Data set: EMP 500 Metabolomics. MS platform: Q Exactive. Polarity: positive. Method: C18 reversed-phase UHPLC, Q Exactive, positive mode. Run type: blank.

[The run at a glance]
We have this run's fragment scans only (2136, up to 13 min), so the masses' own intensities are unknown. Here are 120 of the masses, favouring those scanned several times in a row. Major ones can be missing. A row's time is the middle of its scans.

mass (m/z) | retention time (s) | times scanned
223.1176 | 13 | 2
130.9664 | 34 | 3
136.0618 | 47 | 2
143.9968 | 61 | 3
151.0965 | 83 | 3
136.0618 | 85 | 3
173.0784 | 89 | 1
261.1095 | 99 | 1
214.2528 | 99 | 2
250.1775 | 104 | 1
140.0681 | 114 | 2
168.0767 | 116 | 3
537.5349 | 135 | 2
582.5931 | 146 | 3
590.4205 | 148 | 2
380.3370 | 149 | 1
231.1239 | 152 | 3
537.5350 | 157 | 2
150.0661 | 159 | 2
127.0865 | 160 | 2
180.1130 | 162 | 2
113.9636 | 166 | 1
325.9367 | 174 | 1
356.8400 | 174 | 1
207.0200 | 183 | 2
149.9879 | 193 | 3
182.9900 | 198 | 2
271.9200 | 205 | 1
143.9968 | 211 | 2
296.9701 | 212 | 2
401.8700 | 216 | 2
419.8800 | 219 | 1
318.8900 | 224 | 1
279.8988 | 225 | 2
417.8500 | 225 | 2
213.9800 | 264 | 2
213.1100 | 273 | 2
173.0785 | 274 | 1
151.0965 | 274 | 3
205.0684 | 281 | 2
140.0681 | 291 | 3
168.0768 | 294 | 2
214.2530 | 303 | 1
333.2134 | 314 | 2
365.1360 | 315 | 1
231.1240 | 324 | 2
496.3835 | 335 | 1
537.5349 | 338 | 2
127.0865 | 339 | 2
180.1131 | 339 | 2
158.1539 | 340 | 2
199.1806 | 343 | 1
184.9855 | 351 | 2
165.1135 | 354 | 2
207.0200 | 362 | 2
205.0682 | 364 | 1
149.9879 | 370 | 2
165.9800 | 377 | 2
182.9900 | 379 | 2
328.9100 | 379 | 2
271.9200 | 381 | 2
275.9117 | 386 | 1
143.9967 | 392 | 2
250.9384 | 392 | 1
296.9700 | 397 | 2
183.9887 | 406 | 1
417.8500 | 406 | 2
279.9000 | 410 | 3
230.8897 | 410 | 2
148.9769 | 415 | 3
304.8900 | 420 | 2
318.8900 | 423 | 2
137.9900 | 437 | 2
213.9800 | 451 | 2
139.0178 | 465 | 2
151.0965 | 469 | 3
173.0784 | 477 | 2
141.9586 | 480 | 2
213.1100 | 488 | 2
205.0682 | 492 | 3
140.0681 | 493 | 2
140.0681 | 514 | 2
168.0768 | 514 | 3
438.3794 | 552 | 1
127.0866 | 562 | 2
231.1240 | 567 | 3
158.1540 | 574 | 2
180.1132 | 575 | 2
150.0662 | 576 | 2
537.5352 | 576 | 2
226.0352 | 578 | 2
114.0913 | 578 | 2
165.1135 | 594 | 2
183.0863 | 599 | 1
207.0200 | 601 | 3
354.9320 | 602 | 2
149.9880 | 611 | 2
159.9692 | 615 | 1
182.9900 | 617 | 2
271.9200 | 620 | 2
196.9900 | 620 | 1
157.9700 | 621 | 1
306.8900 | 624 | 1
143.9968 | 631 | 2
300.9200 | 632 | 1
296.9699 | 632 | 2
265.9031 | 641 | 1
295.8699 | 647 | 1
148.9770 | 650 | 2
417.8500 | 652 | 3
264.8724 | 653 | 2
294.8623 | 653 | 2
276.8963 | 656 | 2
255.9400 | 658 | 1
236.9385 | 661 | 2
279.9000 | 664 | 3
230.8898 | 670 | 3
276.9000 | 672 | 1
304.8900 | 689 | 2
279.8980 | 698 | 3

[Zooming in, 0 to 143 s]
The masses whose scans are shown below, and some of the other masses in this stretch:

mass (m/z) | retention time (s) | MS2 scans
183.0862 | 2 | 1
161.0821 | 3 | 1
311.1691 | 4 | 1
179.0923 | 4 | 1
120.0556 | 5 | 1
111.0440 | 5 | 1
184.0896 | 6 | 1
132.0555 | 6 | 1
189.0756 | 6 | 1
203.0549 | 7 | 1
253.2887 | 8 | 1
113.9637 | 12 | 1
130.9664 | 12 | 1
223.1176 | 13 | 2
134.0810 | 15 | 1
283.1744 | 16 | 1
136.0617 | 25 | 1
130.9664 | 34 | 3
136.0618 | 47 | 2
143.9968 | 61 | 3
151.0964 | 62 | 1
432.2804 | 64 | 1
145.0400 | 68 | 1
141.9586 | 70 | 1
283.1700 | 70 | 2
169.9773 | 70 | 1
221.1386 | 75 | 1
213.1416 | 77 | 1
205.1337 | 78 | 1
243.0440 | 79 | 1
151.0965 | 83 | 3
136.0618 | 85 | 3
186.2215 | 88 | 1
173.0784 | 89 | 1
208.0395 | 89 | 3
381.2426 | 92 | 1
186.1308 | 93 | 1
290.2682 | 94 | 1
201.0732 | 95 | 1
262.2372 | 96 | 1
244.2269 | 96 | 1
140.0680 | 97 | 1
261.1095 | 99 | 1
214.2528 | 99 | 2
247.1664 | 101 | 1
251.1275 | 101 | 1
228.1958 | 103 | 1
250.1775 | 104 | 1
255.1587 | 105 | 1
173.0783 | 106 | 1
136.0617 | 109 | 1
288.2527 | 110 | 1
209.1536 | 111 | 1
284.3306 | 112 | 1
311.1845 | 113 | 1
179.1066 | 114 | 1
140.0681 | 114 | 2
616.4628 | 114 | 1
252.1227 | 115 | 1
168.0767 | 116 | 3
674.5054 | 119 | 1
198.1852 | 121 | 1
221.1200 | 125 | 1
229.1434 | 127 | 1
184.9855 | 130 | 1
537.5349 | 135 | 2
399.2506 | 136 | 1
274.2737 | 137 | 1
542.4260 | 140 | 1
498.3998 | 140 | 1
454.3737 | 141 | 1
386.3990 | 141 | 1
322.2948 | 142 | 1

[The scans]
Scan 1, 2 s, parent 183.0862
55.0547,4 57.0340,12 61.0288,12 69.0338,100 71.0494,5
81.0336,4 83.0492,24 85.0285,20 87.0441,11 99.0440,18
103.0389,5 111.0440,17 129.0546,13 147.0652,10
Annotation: Level 3: C6H14O6 | [M+H]+ | Mannitol or isomer | OCC(O)C(O)C(O)C(O)CO.
Assigned peaks: 55.0547 C4H7+; 57.0340 C3H5O+; 61.0288 C2H5O2+; 69.0338 C4H5O+; 71.0494 C4H7O+; 81.0336 C5H5O+; 83.0492 C5H7O+; 85.0285 C4H5O2+; 87.0441 C4H7O2+; 99.0440 C5H7O2+; 103.0389 C4H7O3+; 111.0440 C6H7O2+; 129.0546 C6H9O3+ loss of 3 H2O; 147.0652 C6H11O4+ loss of 2 H2O

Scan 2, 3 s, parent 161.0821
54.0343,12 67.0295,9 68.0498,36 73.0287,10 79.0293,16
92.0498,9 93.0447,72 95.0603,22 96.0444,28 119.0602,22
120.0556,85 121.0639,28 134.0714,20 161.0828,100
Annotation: Ion formula C8H9N4+; adduct and structure open. (p = 1.00).
Assigned peaks: 54.0343 C3H4N+; 67.0295 C3H3N2+ loss of C5H6N2; 68.0498 C4H6N+ loss of C4H3N3; 79.0293 C4H3N2+ loss of C4H6N2; 92.0498 C6H6N+ loss of C2H3N3; 93.0447 C5H5N2+ loss of C3H4N2; 95.0603 C5H7N2+ loss of C3H2N2; 119.0602 C7H7N2+ loss of CH2N2; 120.0556 C6H6N3+ loss of C2H3N; 121.0639 C6H7N3+•; 134.0714 C7H8N3+ loss of HCN; 161.0828 C8H9N4+ (precursor)

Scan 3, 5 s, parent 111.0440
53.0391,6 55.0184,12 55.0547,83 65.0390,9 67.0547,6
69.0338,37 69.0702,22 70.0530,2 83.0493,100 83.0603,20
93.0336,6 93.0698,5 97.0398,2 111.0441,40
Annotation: Ion formula C6H7O2+; adduct and structure open. (p = 1.00).
Assigned peaks: 53.0391 C4H5+ loss of C2H2O2; 55.0184 C3H3O+ loss of C3H4O; 55.0547 C4H7+ loss of C2O2; 65.0390 C5H5+ loss of CH2O2; 67.0547 C5H7+ loss of CO2; 69.0338 C4H5O+ loss of C2H2O; 83.0493 C5H7O+ loss of CO; 93.0336 C6H5O+ loss of H2O; 111.0441 C6H7O2+ (precursor)

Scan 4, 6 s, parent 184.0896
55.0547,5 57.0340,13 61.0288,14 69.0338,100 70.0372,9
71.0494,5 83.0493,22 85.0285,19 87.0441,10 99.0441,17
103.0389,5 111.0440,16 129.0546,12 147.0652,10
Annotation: [M+H]+ of C6H14O6; probably Mannitol, OCC(O)C(O)C(O)C(O)CO or a near isomer. The selected precursor is its M+1 isotope peak. (p = 0.84)

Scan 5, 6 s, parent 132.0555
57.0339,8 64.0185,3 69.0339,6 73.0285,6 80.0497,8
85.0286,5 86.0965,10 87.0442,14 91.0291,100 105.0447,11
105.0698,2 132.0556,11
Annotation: Ion formula C7H6N3+; adduct and structure open. (p = 1.00).
Assigned peaks: 91.0291 C5H3N2+ loss of C2H3N; 105.0447 C6H5N2+ loss of HCN; 132.0556 C7H6N3+ (precursor)

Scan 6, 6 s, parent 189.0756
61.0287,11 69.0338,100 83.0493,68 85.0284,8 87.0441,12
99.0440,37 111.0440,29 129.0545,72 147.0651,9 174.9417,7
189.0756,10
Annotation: Ion formula C8H13O5+; adduct and structure open. (p = 0.99).
Assigned peaks: 61.0287 C2H5O2+; 69.0338 C4H5O+; 83.0493 C5H7O+; 85.0284 C4H5O2+; 87.0441 C4H7O2+; 99.0440 C5H7O2+ loss of C3H6O3; 111.0440 C6H7O2+ loss of C2H6O3; 129.0545 C6H9O3+ loss of C2H4O2; 147.0651 C6H11O4+ loss of C2H2O; 189.0756 C8H13O5+ (precursor)

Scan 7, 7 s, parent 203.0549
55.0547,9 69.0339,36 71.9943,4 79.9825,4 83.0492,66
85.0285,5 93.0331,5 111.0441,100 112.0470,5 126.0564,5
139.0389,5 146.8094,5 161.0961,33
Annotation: Ion formula C8H11O6+; adduct and structure open. (p = 1.00).
Assigned peaks: 55.0547 C4H7+; 69.0339 C4H5O+; 83.0492 C5H7O+; 85.0285 C4H5O2+; 93.0331 C6H5O+; 111.0441 C6H7O2+ loss of C2H4O4; 139.0389 C7H7O3+ loss of CH2O2 + H2O

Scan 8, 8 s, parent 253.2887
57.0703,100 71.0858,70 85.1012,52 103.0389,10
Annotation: Ion formula C18H37+; adduct and structure open. (p = 1.00).
Possible structures for C18H38O [M+H-H2O]+ (probability): octadecan-1-ol, CCCCCCCCCCCCCCCCCCO (0.47); none of these (0.53)
Assigned peaks: 57.0703 C4H9+; 71.0858 C5H11+; 85.1012 C6H13+

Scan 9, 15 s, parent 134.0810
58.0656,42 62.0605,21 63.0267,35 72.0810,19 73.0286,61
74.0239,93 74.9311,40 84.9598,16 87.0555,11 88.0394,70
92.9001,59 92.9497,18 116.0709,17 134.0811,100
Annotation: Ion formula C5H12NO3+; adduct and structure open. (p = 0.97).
Assigned peaks: 58.0656 C3H8N+ loss of C2H4O3; 62.0605 C2H8NO+ loss of C3H4O2; 72.0810 C4H10N+ loss of CH2O3; 73.0286 C3H5O2+ loss of C2H7NO; 74.0239 C2H4NO2+ loss of C3H8O; 88.0394 C3H6NO2+ loss of C2H6O; 116.0709 C5H10NO2+ loss of H2O; 134.0811 C5H12NO3+ (precursor)

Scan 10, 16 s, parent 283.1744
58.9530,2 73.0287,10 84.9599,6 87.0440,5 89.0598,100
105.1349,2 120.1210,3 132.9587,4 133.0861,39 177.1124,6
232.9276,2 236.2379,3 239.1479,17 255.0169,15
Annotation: Ion formula C12H27O7+; adduct and structure open. (p = 1.00). Likely class: Organooxygen compounds. Possibly formed in the source.
Assigned peaks: 73.0287 C3H5O2+; 87.0440 C4H7O2+; 89.0598 C4H9O2+; 133.0861 C6H13O3+; 177.1124 C8H17O4+

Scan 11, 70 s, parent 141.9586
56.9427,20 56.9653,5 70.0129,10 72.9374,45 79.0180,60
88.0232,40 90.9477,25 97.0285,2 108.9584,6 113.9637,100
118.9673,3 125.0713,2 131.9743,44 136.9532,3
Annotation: Reads as inorganic or metal-containing ion. (p = 0.80)

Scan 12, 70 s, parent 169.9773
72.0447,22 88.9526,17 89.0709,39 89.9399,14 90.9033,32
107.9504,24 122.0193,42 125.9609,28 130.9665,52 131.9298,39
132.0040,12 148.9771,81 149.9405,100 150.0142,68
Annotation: Reads as inorganic or metal-containing ion. (p = 0.80)

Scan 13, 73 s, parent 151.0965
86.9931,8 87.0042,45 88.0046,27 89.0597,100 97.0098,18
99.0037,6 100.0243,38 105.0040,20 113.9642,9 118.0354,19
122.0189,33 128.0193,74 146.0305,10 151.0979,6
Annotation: Tentatively Triethylene glycol, OCCOCCOCCO or a related isomer (C6H14O4, [M+H]+). Some main peaks are unassigned, so the spectrum may be mixed.

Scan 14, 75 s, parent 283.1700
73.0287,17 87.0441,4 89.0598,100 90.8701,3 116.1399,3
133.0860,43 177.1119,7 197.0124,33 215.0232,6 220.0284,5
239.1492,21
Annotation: By mass alone: 133.0860 C6H13O3+, 89.0598 C4H9O2+, 73.0287 C3H5O2+. No formula scored well. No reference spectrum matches.

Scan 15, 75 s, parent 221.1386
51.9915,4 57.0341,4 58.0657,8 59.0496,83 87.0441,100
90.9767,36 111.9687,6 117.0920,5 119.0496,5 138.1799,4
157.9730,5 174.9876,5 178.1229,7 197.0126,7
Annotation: Tentative composition C10H21O5+. Another ion of the same compound would help confirm this. (p = 0.73).
Assigned peaks: 57.0341 C3H5O+; 59.0496 C3H7O+; 87.0441 C4H7O2+; 117.0920 C6H13O2+; 119.0496 C8H7O+

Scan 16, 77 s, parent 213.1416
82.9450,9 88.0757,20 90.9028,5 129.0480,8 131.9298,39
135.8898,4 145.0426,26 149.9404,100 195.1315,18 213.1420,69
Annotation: Losses from the precursor: H2O to 195.1315. No formula scored well. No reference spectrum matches.

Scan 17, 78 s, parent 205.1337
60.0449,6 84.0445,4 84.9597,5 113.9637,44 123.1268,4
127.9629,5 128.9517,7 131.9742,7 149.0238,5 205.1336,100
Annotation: By mass alone: 84.0445 C4H6NO+, 60.0449 C2H6NO+. No formula scored well. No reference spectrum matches.

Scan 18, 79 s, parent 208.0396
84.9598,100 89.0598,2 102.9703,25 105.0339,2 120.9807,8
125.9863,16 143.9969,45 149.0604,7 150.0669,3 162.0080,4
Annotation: Probably not a sample metabolite as such: calcium adduct ion, CaC7H10N3O2+. (p = 0.80)

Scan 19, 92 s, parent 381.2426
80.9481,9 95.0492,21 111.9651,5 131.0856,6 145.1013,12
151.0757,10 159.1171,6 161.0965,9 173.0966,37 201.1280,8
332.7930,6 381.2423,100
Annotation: Tentative composition C25H33O3+. (p = 0.88).
Assigned peaks: 95.0492 C6H7O+; 131.0856 C10H11+; 145.1013 C11H13+; 151.0757 C9H11O2+; 159.1171 C12H15+; 161.0965 C11H13O+; 173.0966 C12H13O+; 201.1280 C14H17O+; 381.2423 C25H33O3+ (precursor)

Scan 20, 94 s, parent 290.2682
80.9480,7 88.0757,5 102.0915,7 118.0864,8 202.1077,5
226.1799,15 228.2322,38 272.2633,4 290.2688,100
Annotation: By mass alone: 118.0864 C5H12NO2+, 102.0915 C5H12NO+, 88.0757 C4H10NO+. No formula scored well. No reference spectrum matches.

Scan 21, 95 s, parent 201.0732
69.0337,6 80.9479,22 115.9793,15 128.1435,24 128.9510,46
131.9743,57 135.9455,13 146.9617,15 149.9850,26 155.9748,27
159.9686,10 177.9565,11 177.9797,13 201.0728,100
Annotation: Reads as inorganic or metal-containing ion. (p = 0.80)

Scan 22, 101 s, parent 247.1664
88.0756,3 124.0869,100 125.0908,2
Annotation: Ion formula C12H19N6+; adduct and structure open. (p = 0.97).
Assigned peaks: 124.0869 C6H10N3+

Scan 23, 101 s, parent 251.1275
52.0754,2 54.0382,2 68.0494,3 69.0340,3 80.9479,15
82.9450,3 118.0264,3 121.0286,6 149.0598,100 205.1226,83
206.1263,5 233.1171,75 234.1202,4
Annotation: Ion C14H19O4+, likely [M+H]+ of C14H18O4; structure open. (p = 0.99). Likely class: Organooxygen compounds.
Possible structures for C14H18O4 [M+H]+ (probability): 5-(4-ethoxyphenyl)-3-methyl-5-oxopentanoic acid, CCOc1ccc(C(=O)CC(C)CC(=O)O)cc1 (0.22); 6-(4-ethoxyphenyl)-6-oxohexanoic acid, CCOc1ccc(C(=O)CCCCC(=O)O)cc1 (0.17); none of these (0.61)
Assigned peaks: 121.0286 C7H5O2+; 149.0598 C9H9O2+; 205.1226 C13H17O2+ loss of CH2O2; 233.1171 C14H17O3+ loss of H2O

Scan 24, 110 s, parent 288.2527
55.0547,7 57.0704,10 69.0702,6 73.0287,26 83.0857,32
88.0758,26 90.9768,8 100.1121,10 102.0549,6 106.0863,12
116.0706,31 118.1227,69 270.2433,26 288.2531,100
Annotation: Ion C16H34NO3+, likely [M+H]+ of C16H33NO3; structure open. (p = 0.75).
Assigned peaks: 55.0547 C4H7+; 57.0704 C4H9+; 69.0702 C5H9+; 73.0287 C3H5O2+; 83.0857 C6H11+; 88.0758 C4H10NO+; 100.1121 C6H14N+; 102.0549 C4H8NO2+; 106.0863 C4H12NO2+; 116.0706 C5H10NO2+; 118.1227 C6H16NO+; 270.2433 C16H32NO2+ loss of H2O; 288.2531 C16H34NO3+ (precursor)

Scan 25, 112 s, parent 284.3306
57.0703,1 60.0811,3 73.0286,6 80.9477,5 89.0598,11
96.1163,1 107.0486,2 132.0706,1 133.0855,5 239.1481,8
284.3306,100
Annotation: By mass alone: 73.0286 C3H5O2+, 60.0811 C3H10N+, 57.0703 C4H9+. No formula scored well. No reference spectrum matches.

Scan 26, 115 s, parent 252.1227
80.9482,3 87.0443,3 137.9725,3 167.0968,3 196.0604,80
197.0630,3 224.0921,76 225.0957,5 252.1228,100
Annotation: Ion C13H18NO4+, likely [M+H]+ of C13H17NO4; structure open. (p = 0.92).
Possible structures for C13H17NO4 [M+H]+ (probability): CCOC(=O)c1cc(C(=O)OCC)c(C)nc1C (0.56); none of these (0.44)
Assigned peaks: 196.0604 C9H10NO4+ loss of C4H8; 224.0921 C11H14NO4+ loss of C2H4; 252.1228 C13H18NO4+ (precursor)

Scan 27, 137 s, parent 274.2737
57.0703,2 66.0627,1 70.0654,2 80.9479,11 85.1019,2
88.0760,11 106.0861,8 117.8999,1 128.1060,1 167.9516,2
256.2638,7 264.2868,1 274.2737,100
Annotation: Ion formula C16H36NO2+; adduct and structure open. (p = 0.99). Likely class: Fatty Acyls.
Assigned peaks: 57.0703 C4H9+; 85.1019 C6H13+; 256.2638 C16H34NO+ loss of H2O; 274.2737 C16H36NO2+ (precursor)

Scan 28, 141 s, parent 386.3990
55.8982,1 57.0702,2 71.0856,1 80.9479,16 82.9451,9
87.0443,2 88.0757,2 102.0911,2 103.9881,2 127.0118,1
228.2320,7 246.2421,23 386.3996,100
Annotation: Ion formula C24H52NO2+; adduct and structure open. (p = 0.97).
Assigned peaks: 57.0702 C4H9+; 71.0856 C5H11+; 87.0443 C4H7O2+; 88.0757 C4H10NO+; 102.0911 C5H12NO+; 228.2320 C14H30NO+; 246.2421 C14H32NO2+; 386.3996 C24H52NO2+ (precursor)

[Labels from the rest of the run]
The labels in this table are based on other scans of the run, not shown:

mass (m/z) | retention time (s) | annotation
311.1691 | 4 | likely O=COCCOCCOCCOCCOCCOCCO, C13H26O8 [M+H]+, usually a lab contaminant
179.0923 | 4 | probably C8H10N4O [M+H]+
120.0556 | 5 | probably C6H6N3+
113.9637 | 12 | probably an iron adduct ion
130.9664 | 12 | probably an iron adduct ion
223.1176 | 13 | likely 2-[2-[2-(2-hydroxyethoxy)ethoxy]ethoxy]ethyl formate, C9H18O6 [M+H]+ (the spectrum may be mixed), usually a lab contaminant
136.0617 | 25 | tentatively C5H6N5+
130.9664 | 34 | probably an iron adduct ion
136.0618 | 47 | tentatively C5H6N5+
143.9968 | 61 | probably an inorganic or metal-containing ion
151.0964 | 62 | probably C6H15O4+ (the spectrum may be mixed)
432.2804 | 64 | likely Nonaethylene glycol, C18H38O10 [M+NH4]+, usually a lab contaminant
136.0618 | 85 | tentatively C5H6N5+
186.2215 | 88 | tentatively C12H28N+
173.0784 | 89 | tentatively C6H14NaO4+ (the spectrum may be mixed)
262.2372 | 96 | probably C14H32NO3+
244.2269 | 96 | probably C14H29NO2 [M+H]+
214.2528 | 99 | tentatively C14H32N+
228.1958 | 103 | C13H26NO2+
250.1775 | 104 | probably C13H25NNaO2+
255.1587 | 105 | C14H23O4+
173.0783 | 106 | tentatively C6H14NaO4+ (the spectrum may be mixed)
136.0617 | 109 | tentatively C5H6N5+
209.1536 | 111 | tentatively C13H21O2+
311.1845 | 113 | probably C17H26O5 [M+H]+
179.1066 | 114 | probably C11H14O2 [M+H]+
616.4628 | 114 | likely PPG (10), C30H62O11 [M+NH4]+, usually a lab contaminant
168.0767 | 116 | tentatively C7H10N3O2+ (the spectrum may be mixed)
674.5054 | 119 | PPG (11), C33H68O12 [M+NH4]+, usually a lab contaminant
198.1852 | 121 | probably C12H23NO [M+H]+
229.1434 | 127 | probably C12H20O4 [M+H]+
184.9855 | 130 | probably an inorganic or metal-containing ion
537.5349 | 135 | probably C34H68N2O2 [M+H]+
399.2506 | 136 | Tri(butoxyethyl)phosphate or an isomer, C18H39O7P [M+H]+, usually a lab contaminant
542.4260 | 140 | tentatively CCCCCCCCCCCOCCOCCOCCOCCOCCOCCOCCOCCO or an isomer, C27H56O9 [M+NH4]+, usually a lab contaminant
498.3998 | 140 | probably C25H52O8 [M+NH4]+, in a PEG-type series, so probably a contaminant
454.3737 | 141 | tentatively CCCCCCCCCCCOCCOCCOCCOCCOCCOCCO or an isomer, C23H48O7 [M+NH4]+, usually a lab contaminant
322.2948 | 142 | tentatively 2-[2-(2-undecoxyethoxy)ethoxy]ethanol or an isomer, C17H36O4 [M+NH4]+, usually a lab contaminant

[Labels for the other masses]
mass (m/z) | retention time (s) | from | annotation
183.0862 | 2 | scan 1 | tentatively Mannitol or an isomer, C6H14O6 [M+H]+
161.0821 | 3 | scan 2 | C8H9N4+
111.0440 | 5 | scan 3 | C6H7O2+
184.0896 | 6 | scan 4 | perhaps an isotope peak of C6H15O6+
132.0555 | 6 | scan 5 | C7H6N3+
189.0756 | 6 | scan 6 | C8H13O5+
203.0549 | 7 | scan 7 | C8H11O6+
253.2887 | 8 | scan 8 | C18H37+
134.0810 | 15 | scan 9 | C5H12NO3+
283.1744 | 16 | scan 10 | C12H27O7+
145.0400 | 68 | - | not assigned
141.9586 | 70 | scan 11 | probably an inorganic or metal-containing ion
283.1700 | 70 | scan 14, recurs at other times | not assigned (perhaps background, or a peak's tail)
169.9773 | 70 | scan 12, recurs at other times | probably an inorganic or metal-containing ion (perhaps background, or a peak's tail)
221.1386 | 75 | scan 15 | tentatively C10H21O5+
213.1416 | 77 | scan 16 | not assigned
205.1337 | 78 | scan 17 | not assigned
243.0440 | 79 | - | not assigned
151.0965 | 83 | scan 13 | tentatively Triethylene glycol or an isomer, C6H14O4 [M+H]+ (the spectrum may be mixed), usually a lab contaminant
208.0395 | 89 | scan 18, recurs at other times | probably a calcium adduct ion (perhaps background, or a peak's tail)
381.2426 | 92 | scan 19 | tentatively C25H33O3+
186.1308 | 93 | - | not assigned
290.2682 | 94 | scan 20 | not assigned
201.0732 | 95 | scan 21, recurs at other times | probably an inorganic or metal-containing ion (perhaps background, or a peak's tail)
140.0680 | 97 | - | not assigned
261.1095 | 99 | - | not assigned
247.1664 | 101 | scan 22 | C12H19N6+
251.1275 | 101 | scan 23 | probably C14H18O4 [M+H]+
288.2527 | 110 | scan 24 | probably C16H33NO3 [M+H]+
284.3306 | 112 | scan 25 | not assigned
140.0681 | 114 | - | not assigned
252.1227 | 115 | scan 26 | probably C13H17NO4 [M+H]+
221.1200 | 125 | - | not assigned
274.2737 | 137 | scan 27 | C16H36NO2+
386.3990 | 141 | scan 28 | C24H52NO2+